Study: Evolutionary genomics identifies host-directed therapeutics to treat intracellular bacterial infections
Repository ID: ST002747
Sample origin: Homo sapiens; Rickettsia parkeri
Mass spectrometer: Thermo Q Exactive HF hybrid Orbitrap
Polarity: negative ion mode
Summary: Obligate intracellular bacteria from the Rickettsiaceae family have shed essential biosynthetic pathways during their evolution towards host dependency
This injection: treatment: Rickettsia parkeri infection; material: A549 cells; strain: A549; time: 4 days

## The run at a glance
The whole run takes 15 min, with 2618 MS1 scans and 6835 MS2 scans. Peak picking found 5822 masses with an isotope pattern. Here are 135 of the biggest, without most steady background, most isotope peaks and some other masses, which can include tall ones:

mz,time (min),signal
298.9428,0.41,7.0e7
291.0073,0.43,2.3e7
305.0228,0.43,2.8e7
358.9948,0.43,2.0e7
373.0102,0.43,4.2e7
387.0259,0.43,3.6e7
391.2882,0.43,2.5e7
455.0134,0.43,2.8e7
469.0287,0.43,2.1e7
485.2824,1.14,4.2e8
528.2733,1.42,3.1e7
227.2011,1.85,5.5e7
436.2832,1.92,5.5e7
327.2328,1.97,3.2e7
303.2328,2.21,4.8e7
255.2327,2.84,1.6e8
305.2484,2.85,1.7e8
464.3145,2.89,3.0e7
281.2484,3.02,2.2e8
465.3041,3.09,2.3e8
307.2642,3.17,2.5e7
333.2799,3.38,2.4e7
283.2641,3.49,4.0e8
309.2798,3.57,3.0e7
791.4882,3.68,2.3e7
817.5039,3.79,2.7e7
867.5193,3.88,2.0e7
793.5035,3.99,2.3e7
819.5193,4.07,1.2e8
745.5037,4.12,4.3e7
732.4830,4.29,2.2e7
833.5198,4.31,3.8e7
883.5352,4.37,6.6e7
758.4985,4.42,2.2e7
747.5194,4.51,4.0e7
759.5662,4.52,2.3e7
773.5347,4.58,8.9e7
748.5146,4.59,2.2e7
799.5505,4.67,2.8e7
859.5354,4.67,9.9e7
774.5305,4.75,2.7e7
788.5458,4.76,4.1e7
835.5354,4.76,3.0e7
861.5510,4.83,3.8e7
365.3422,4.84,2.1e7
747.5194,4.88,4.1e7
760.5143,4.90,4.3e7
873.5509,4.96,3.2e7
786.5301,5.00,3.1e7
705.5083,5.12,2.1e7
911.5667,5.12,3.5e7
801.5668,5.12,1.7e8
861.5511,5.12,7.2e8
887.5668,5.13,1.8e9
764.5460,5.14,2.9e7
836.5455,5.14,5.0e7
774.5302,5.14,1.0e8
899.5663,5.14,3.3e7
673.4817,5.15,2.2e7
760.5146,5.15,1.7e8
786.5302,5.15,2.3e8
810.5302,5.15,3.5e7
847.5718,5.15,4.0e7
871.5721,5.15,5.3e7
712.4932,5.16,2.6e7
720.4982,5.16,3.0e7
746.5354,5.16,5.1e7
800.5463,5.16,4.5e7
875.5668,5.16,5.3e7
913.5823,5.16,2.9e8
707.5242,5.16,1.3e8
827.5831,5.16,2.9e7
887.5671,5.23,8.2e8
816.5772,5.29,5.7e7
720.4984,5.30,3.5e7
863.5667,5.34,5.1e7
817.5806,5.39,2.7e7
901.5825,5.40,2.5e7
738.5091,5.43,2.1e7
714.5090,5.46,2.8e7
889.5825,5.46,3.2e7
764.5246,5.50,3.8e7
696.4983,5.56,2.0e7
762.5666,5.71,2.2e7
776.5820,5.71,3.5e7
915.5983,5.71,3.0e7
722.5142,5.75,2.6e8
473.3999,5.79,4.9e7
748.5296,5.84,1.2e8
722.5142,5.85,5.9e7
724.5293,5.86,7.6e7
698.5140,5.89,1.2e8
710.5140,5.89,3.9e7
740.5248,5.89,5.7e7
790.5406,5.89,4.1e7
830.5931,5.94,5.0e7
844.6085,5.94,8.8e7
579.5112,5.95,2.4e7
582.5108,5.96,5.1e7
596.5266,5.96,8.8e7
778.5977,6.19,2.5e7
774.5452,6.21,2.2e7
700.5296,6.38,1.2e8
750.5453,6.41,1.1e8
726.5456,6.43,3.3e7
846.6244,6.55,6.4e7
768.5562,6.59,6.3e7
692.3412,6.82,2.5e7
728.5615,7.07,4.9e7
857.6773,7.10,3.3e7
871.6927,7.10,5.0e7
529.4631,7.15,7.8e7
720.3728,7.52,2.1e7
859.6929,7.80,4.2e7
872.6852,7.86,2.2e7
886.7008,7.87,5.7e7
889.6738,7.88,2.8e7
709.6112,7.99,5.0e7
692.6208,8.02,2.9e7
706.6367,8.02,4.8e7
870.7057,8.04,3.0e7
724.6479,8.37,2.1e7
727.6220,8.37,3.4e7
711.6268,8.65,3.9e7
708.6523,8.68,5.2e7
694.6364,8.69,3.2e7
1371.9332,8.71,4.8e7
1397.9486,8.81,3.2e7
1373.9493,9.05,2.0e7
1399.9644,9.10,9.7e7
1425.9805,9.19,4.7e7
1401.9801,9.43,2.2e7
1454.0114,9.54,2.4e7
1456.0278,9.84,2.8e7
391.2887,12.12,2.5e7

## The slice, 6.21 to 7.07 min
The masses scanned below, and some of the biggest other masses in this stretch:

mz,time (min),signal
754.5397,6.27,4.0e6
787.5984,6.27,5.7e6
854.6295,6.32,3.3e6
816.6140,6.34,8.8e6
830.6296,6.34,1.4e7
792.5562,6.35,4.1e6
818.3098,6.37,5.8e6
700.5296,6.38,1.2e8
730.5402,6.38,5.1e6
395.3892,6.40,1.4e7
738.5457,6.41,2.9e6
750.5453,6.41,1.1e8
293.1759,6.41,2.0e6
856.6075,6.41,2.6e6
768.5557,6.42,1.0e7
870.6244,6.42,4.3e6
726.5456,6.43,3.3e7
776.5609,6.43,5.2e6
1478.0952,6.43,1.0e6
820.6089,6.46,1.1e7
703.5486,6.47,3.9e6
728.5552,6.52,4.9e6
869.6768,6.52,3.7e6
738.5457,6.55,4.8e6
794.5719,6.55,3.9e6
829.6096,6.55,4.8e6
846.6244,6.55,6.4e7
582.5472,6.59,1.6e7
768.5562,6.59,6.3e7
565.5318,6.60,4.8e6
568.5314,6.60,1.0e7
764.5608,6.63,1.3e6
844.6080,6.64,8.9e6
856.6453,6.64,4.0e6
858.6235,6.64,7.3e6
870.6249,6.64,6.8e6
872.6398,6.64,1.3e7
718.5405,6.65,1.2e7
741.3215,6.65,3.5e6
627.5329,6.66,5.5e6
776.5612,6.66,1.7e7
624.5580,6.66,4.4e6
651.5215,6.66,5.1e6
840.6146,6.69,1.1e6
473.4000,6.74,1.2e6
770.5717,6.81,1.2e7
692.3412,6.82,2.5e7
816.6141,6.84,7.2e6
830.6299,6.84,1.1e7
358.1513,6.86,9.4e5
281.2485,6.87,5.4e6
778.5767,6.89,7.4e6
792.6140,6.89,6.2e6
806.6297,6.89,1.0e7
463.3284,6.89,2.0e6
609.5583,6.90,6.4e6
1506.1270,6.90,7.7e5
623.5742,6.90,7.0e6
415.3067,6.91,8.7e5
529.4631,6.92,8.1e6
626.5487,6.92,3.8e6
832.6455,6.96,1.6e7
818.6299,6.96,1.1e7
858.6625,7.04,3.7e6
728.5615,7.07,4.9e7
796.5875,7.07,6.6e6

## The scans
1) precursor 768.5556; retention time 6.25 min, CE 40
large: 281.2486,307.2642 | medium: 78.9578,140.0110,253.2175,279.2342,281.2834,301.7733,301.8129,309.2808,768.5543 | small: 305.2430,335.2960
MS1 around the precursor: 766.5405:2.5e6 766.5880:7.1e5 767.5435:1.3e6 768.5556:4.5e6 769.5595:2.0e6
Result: [M-H]- of PE 18:1_20:2, C43H80NO8P (rule-based lipid annotation).
Annotated peaks: 140.0110 C2H7NO4P-; 253.2175 C16H29O2-; 281.2486 C18H33O2-; 307.2642 C20H35O2-; 335.2960 C22H39O2-; 768.5543 C43H79NO8P- precursor

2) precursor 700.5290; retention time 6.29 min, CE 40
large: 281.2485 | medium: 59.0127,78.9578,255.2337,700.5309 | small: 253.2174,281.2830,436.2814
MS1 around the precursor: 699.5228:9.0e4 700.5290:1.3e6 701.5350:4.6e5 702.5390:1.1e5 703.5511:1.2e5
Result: Likely formula C39H76NO7P ([M-H]-, ion C39H75NO7P-). Likely class: Glycerophospholipids.
Annotated peaks: 253.2174 C16H29O2-; 281.2485 C18H33O2-; 700.5309 C39H75NO7P- precursor

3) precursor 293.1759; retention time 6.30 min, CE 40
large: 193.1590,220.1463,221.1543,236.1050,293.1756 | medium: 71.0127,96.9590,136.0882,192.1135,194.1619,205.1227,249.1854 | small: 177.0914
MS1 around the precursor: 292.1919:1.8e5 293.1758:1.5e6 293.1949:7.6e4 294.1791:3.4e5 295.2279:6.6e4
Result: Level 4: C17H25O4-.
Annotated peaks: 136.0882 C9H12O-•; 177.0914 C11H13O2-; 193.1590 C13H21O-; 205.1227 C13H17O2- (loss of C4H8O2); 220.1463 C14H20O2-•; 221.1543 C14H21O2- (loss of C3H4O2); 236.1050 C13H16O4-•; 249.1854 C16H25O2- (loss of CO2); 293.1756 C17H25O4- precursor

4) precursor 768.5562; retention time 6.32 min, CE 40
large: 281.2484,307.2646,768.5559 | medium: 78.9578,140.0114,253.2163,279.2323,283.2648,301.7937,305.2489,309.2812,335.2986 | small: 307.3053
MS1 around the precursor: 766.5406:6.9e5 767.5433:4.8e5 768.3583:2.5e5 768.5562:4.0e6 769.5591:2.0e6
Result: The fragments point to phosphatidylethanolamine: PE 18:1_20:2, C43H80NO8P, [M-H]-.
Annotated peaks: 140.0114 C2H7NO4P-; 253.2163 C16H29O2-; 279.2323 C18H31O2-; 281.2484 C18H33O2-; 283.2648 C18H35O2-; 305.2489 C20H33O2-; 307.2646 C20H35O2-; 768.5559 C43H79NO8P- precursor

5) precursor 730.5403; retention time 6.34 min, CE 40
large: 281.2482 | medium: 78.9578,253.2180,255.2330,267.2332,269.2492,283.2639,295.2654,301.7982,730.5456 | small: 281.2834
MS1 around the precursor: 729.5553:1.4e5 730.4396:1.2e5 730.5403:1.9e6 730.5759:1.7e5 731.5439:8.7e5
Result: Likely formula C40H78NO8P ([M-H]-, ion C40H77NO8P-). Likely class: Glycerophospholipids.
Annotated peaks: 255.2330 C16H31O2-; 267.2332 C17H31O2-; 269.2492 C17H33O2-; 281.2482 C18H33O2-; 283.2639 C18H35O2-; 730.5456 C40H77NO8P- precursor

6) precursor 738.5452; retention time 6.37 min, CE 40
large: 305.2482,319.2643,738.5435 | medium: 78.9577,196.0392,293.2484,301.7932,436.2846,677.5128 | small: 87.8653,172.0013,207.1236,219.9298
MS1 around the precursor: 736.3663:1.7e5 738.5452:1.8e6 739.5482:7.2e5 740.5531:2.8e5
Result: Likely formula C42H78NO7P ([M-H]-, ion C42H77NO7P-). Likely class: Glycerophospholipids.
Annotated peaks: 172.0013 C2H7NO6P-; 293.2484 C19H33O2-; 305.2482 C20H33O2-; 319.2643 C21H35O2-; 738.5435 C42H77NO7P- precursor

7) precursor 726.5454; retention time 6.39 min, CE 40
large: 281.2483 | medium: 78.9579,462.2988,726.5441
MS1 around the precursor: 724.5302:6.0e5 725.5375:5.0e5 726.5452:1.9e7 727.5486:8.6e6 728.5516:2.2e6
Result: The ion is C41H77NO7P-. Likely class: Glycerophospholipids.
Annotated peaks: 281.2483 C18H33O2-; 462.2988 C23H45NO6P-; 726.5441 C41H77NO7P- precursor

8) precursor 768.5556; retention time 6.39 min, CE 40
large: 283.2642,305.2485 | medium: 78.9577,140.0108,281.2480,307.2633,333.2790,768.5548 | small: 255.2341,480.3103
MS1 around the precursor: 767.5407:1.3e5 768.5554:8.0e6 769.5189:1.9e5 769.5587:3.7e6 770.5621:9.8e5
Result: phosphatidylethanolamine; PE 18:0_20:3; C43H80NO8P; [M-H]-.
Annotated peaks: 140.0108 C2H7NO4P-; 281.2480 C18H33O2-; 283.2642 C18H35O2-; 305.2485 C20H33O2-; 307.2633 C20H35O2-; 333.2790 C22H37O2-; 480.3103 C23H47NO7P-; 768.5548 C43H79NO8P- precursor

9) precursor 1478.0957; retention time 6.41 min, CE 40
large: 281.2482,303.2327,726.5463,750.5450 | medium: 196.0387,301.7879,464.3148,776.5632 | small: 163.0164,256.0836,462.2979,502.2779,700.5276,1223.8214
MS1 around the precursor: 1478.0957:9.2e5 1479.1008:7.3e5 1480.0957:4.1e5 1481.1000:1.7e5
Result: Best ion formula, uncertain: C84H155N2O14P2-. This ion alone may not settle the call.
Annotated peaks: 163.0164 C5H8O4P-; 196.0387 C5H11NO5P-; 281.2482 C18H33O2-; 303.2327 C20H31O2-; 462.2979 C23H45NO6P-; 464.3148 C23H47NO6P-; 1223.8214 C68H121O14P2-

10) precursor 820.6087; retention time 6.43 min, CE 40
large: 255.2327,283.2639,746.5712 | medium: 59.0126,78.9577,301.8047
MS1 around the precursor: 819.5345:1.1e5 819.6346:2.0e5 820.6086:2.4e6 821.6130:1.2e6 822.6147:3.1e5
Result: [M+CH3COO]- of PC 16:0_18:0, C42H84NO8P (rule-based lipid annotation).
Annotated peaks: 255.2327 C16H31O2-; 283.2639 C18H35O2-; 746.5712 C41H81NO8P- (loss of C3H6O2)

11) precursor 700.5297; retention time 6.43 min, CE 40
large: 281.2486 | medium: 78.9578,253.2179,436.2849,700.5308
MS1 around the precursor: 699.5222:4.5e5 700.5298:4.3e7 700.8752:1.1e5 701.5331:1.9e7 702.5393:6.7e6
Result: The ion is C39H75NO7P-. Likely class: Glycerophospholipids.
Annotated peaks: 253.2179 C16H29O2-; 281.2486 C18H33O2-; 700.5308 C39H75NO7P- precursor

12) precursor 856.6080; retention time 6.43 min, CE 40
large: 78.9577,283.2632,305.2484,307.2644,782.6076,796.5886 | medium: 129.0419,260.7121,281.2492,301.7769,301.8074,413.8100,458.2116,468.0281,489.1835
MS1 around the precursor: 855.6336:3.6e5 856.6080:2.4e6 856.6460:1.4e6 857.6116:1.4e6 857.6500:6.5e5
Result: PC 18:0_20:3, C46H86NO8P, [M+HCOO]-; phosphatidylcholine by its class-specific fragments.
Annotated peaks: 281.2492 C18H33O2-; 283.2632 C18H35O2-; 305.2484 C20H33O2-; 307.2644 C20H35O2-; 782.6076 C45H85NO7P- (loss of C2H2O3)

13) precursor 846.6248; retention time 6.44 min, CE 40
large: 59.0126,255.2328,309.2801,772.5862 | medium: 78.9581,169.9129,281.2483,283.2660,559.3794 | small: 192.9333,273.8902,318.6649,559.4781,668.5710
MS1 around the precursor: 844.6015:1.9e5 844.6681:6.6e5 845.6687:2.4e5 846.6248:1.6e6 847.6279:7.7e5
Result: Fragments are those of a phosphatidylcholine. Mass fits PC 16:0_20:1, C44H86NO8P, as [M+CH3COO]-.
Annotated peaks: 78.9581 O3P-; 255.2328 C16H31O2-; 281.2483 C18H33O2-; 309.2801 C20H37O2-; 772.5862 C43H83NO8P- (loss of C3H6O2)

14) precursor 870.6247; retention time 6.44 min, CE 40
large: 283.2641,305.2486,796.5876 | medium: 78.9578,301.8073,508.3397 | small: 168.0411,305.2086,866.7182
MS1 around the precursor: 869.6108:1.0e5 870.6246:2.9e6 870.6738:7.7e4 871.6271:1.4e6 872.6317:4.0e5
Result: Elutes with scan 12, and the two masses fit one molecule, C46H86NO8P, as [M+HCOO]- there and [M+CH3COO]- here. [M+CH3COO]- of PC 18:0_20:3, C46H86NO8P (rule-based lipid annotation). Double-bond positions are not determined.
Annotated peaks: 283.2641 C18H35O2-; 305.2486 C20H33O2-; 508.3397 C25H51NO7P-

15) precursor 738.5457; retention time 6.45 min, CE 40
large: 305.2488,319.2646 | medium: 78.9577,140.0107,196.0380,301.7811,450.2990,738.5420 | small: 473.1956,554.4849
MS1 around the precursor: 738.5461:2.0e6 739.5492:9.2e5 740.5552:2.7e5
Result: Likely formula C42H78NO7P ([M-H]-, ion C42H77NO7P-). Likely class: Glycerophospholipids.
Annotated peaks: 140.0107 C2H7NO4P-; 196.0380 C5H11NO5P-; 305.2488 C20H33O2-; 319.2646 C21H35O2-; 450.2990 C22H45NO6P-; 738.5420 C42H77NO7P- precursor

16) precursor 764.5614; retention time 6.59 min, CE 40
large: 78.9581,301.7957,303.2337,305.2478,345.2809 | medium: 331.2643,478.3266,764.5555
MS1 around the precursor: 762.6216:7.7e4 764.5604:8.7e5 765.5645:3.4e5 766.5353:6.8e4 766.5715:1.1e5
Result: Best ion formula, uncertain: C44H79NO7P-.
Annotated peaks: 78.9581 O3P-; 305.2478 C20H33O2-; 331.2643 C22H35O2-; 764.5555 C44H79NO7P- precursor

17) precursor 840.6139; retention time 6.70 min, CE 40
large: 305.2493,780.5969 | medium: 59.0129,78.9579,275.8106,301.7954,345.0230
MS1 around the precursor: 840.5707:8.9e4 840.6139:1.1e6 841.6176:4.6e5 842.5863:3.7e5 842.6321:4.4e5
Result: The ion is C47H87NO9P-. This scan alone may not settle the call.

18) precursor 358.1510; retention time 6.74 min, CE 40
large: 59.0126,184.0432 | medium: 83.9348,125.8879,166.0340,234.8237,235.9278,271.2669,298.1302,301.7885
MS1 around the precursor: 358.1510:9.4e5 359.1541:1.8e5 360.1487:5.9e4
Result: Reads as metal adduct ion.

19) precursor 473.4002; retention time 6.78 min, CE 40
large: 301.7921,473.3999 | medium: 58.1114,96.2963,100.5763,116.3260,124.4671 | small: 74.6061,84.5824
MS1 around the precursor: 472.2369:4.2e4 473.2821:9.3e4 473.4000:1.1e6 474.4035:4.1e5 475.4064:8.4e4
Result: Best ion formula, uncertain: C31H53O3-. This scan alone may not settle the call.

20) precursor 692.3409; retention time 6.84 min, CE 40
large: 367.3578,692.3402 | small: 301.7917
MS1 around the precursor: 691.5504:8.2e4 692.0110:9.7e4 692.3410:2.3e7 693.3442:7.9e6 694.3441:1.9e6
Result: Formula candidates: C32H55NO13P- 0.39.

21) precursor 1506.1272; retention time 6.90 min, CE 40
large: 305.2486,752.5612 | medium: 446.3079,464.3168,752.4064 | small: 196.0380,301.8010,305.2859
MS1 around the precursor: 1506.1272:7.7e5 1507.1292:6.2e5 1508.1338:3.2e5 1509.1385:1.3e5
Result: Best ion formula, uncertain: C86H159N2O14P2-. This ion alone may not settle the call. Much of the strong signal is not assigned to this ion.

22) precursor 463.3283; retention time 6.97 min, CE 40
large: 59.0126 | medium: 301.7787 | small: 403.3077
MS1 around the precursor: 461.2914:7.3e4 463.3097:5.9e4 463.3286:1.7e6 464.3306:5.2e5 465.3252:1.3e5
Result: Best ion formula, uncertain: C24H47O8-. This scan alone may not settle the call.

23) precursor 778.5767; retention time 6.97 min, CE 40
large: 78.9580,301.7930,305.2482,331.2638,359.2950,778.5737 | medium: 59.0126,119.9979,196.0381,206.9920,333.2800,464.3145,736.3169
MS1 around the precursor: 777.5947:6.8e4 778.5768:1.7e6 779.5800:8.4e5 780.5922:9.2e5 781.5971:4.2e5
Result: Probably PE 40:3, C45H84NO8P, as [M-H-H2O]-. This ion alone may not settle the call.
Annotated peaks: 78.9580 O3P-; 196.0381 C5H11NO5P-; 305.2482 C20H33O2-; 331.2638 C22H35O2-; 333.2800 C22H37O2-; 359.2950 C24H39O2-; 464.3145 C23H47NO6P-; 778.5737 C45H81NO7P- precursor

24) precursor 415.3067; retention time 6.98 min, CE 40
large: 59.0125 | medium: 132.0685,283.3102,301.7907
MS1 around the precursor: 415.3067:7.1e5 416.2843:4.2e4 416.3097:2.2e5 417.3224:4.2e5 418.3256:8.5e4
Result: Best ion formula, uncertain: C23H43O6-. This scan alone may not settle the call.

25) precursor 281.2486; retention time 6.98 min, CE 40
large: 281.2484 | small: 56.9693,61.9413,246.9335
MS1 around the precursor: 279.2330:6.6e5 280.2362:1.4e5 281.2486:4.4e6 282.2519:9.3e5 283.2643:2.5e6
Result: Best ion formula, uncertain: C18H33O2-. This scan alone may not settle the call.

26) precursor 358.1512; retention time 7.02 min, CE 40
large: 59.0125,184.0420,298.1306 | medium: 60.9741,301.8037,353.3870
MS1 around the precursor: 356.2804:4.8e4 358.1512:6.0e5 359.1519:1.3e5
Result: Best ion formula, uncertain: C16H24NO8-.

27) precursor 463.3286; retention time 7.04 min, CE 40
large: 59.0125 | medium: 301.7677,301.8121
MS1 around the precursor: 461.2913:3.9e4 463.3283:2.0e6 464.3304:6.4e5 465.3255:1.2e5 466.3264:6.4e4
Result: Best ion formula, uncertain: C24H47O8-. This scan alone may not settle the call.

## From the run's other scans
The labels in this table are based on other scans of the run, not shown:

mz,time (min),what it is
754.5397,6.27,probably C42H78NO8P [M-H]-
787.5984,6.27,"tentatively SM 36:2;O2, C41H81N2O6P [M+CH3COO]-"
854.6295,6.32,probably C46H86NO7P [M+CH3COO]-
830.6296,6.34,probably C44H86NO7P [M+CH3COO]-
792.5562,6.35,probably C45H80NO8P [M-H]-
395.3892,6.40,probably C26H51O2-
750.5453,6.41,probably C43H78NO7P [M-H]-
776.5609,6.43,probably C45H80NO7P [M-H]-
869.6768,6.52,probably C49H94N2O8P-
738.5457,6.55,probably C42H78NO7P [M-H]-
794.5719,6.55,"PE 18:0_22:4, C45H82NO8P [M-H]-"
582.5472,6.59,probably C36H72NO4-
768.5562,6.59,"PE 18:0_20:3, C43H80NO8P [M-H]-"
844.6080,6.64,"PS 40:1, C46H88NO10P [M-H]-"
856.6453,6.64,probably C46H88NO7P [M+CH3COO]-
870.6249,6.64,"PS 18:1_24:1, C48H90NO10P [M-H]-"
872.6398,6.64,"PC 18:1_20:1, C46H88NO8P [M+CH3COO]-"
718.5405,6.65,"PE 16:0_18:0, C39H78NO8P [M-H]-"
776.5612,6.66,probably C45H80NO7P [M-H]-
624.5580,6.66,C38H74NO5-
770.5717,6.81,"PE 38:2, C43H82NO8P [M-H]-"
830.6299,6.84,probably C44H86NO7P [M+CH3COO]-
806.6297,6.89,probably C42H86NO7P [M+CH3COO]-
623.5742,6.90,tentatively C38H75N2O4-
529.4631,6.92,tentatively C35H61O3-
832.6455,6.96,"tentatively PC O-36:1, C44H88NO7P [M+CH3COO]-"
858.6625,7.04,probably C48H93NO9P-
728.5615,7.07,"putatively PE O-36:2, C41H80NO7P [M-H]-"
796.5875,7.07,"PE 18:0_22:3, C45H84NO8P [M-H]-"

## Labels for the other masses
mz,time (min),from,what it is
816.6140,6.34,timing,probably [M+HCOO]- of the molecule that gives 830.6296 (C44H86NO7P)
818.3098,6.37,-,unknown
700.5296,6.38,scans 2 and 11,probably C39H76NO7P [M-H]-
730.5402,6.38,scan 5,probably C40H78NO8P [M-H]-
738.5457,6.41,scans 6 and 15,probably C42H78NO7P [M-H]-
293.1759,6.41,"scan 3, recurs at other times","C17H25O4- (perhaps background, or a peak's tail)"
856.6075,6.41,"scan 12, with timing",probably [M+HCOO]- of the molecule that gives 870.6244 (PC 18:0_20:3)
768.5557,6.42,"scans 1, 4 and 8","PE 18:1_20:2, C43H80NO8P [M-H]-"
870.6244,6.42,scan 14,"PC 18:0_20:3, C46H86NO8P [M+CH3COO]-"
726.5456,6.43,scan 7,C41H77NO7P-
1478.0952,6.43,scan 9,tentatively C84H155N2O14P2-
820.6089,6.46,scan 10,"PC 16:0_18:0, C42H84NO8P [M+CH3COO]-"
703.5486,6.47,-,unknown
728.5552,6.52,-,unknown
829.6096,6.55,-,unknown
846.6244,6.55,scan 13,"PC 16:0_20:1, C44H86NO8P [M+CH3COO]-"
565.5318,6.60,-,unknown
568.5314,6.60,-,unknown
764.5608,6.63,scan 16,tentatively C44H79NO7P-
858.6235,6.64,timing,probably [M+HCOO]- of the molecule that gives 872.6398 (PC 18:1_20:1)
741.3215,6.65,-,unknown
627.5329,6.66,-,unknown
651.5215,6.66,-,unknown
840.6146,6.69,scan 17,probably C47H87NO9P-
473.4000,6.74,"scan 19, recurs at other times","tentatively C31H53O3- (perhaps background, or a peak's tail)"
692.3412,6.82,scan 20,unknown
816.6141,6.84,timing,probably [M+HCOO]- of the molecule that gives 830.6299 (C44H86NO7P)
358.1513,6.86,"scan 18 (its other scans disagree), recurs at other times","probably a metal adduct ion (perhaps background, or a peak's tail)"
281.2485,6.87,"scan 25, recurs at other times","tentatively C18H33O2- (perhaps background, or a peak's tail)"
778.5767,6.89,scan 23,"likely PE 40:3, C45H84NO8P [M-H-H2O]-"
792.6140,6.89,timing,probably [M+HCOO]- of the molecule that gives 806.6297 (C42H86NO7P)
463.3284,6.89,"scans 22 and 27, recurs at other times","tentatively C24H47O8- (perhaps background, or a peak's tail)"
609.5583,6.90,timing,probably [M+HCOO]- of the molecule that gives 623.5742 (tentatively C36H72N2O2)
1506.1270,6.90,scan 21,tentatively C86H159N2O14P2- (the spectrum may be mixed)
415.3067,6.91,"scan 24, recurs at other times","tentatively C23H43O6- (perhaps background, or a peak's tail)"
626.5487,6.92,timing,probably [M+NO3]- of the molecule that gives 623.5742 (tentatively C36H72N2O2)
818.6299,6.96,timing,probably [M+HCOO]- of the molecule that gives 832.6455 (tentatively PC O-36:1)

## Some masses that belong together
- At 6.34 min, 2 masses probably come from one molecule, C44H86NO7P: 830.6296 [M+CH3COO]- and 816.6140 [M+HCOO]-.
- At 6.42 min, 2 masses probably come from one molecule, PC 18:0_20:3 (C46H86NO8P): 870.6244 [M+CH3COO]- and 856.6075 [M+HCOO]-.
- At 6.64 min, 2 masses probably come from one molecule, PC 18:1_20:1 (C46H88NO8P): 872.6398 [M+CH3COO]- and 858.6235 [M+HCOO]-.
- At 6.84 min, 2 masses probably come from one molecule, C44H86NO7P: 830.6299 [M+CH3COO]- and 816.6141 [M+HCOO]-.
- At 6.89 min, 2 masses probably come from one molecule, C42H86NO7P: 806.6297 [M+CH3COO]- and 792.6140 [M+HCOO]-.
- At 6.90 min, 3 masses probably come from one molecule, C36H72N2O2: 623.5742 [M+CH3COO]-, 609.5583 [M+HCOO]- and 626.5487 [M+NO3]-.
- At 6.96 min, 2 masses probably come from one molecule, tentatively PC O-36:1 (C44H88NO7P): 832.6455 [M+CH3COO]- and 818.6299 [M+HCOO]-.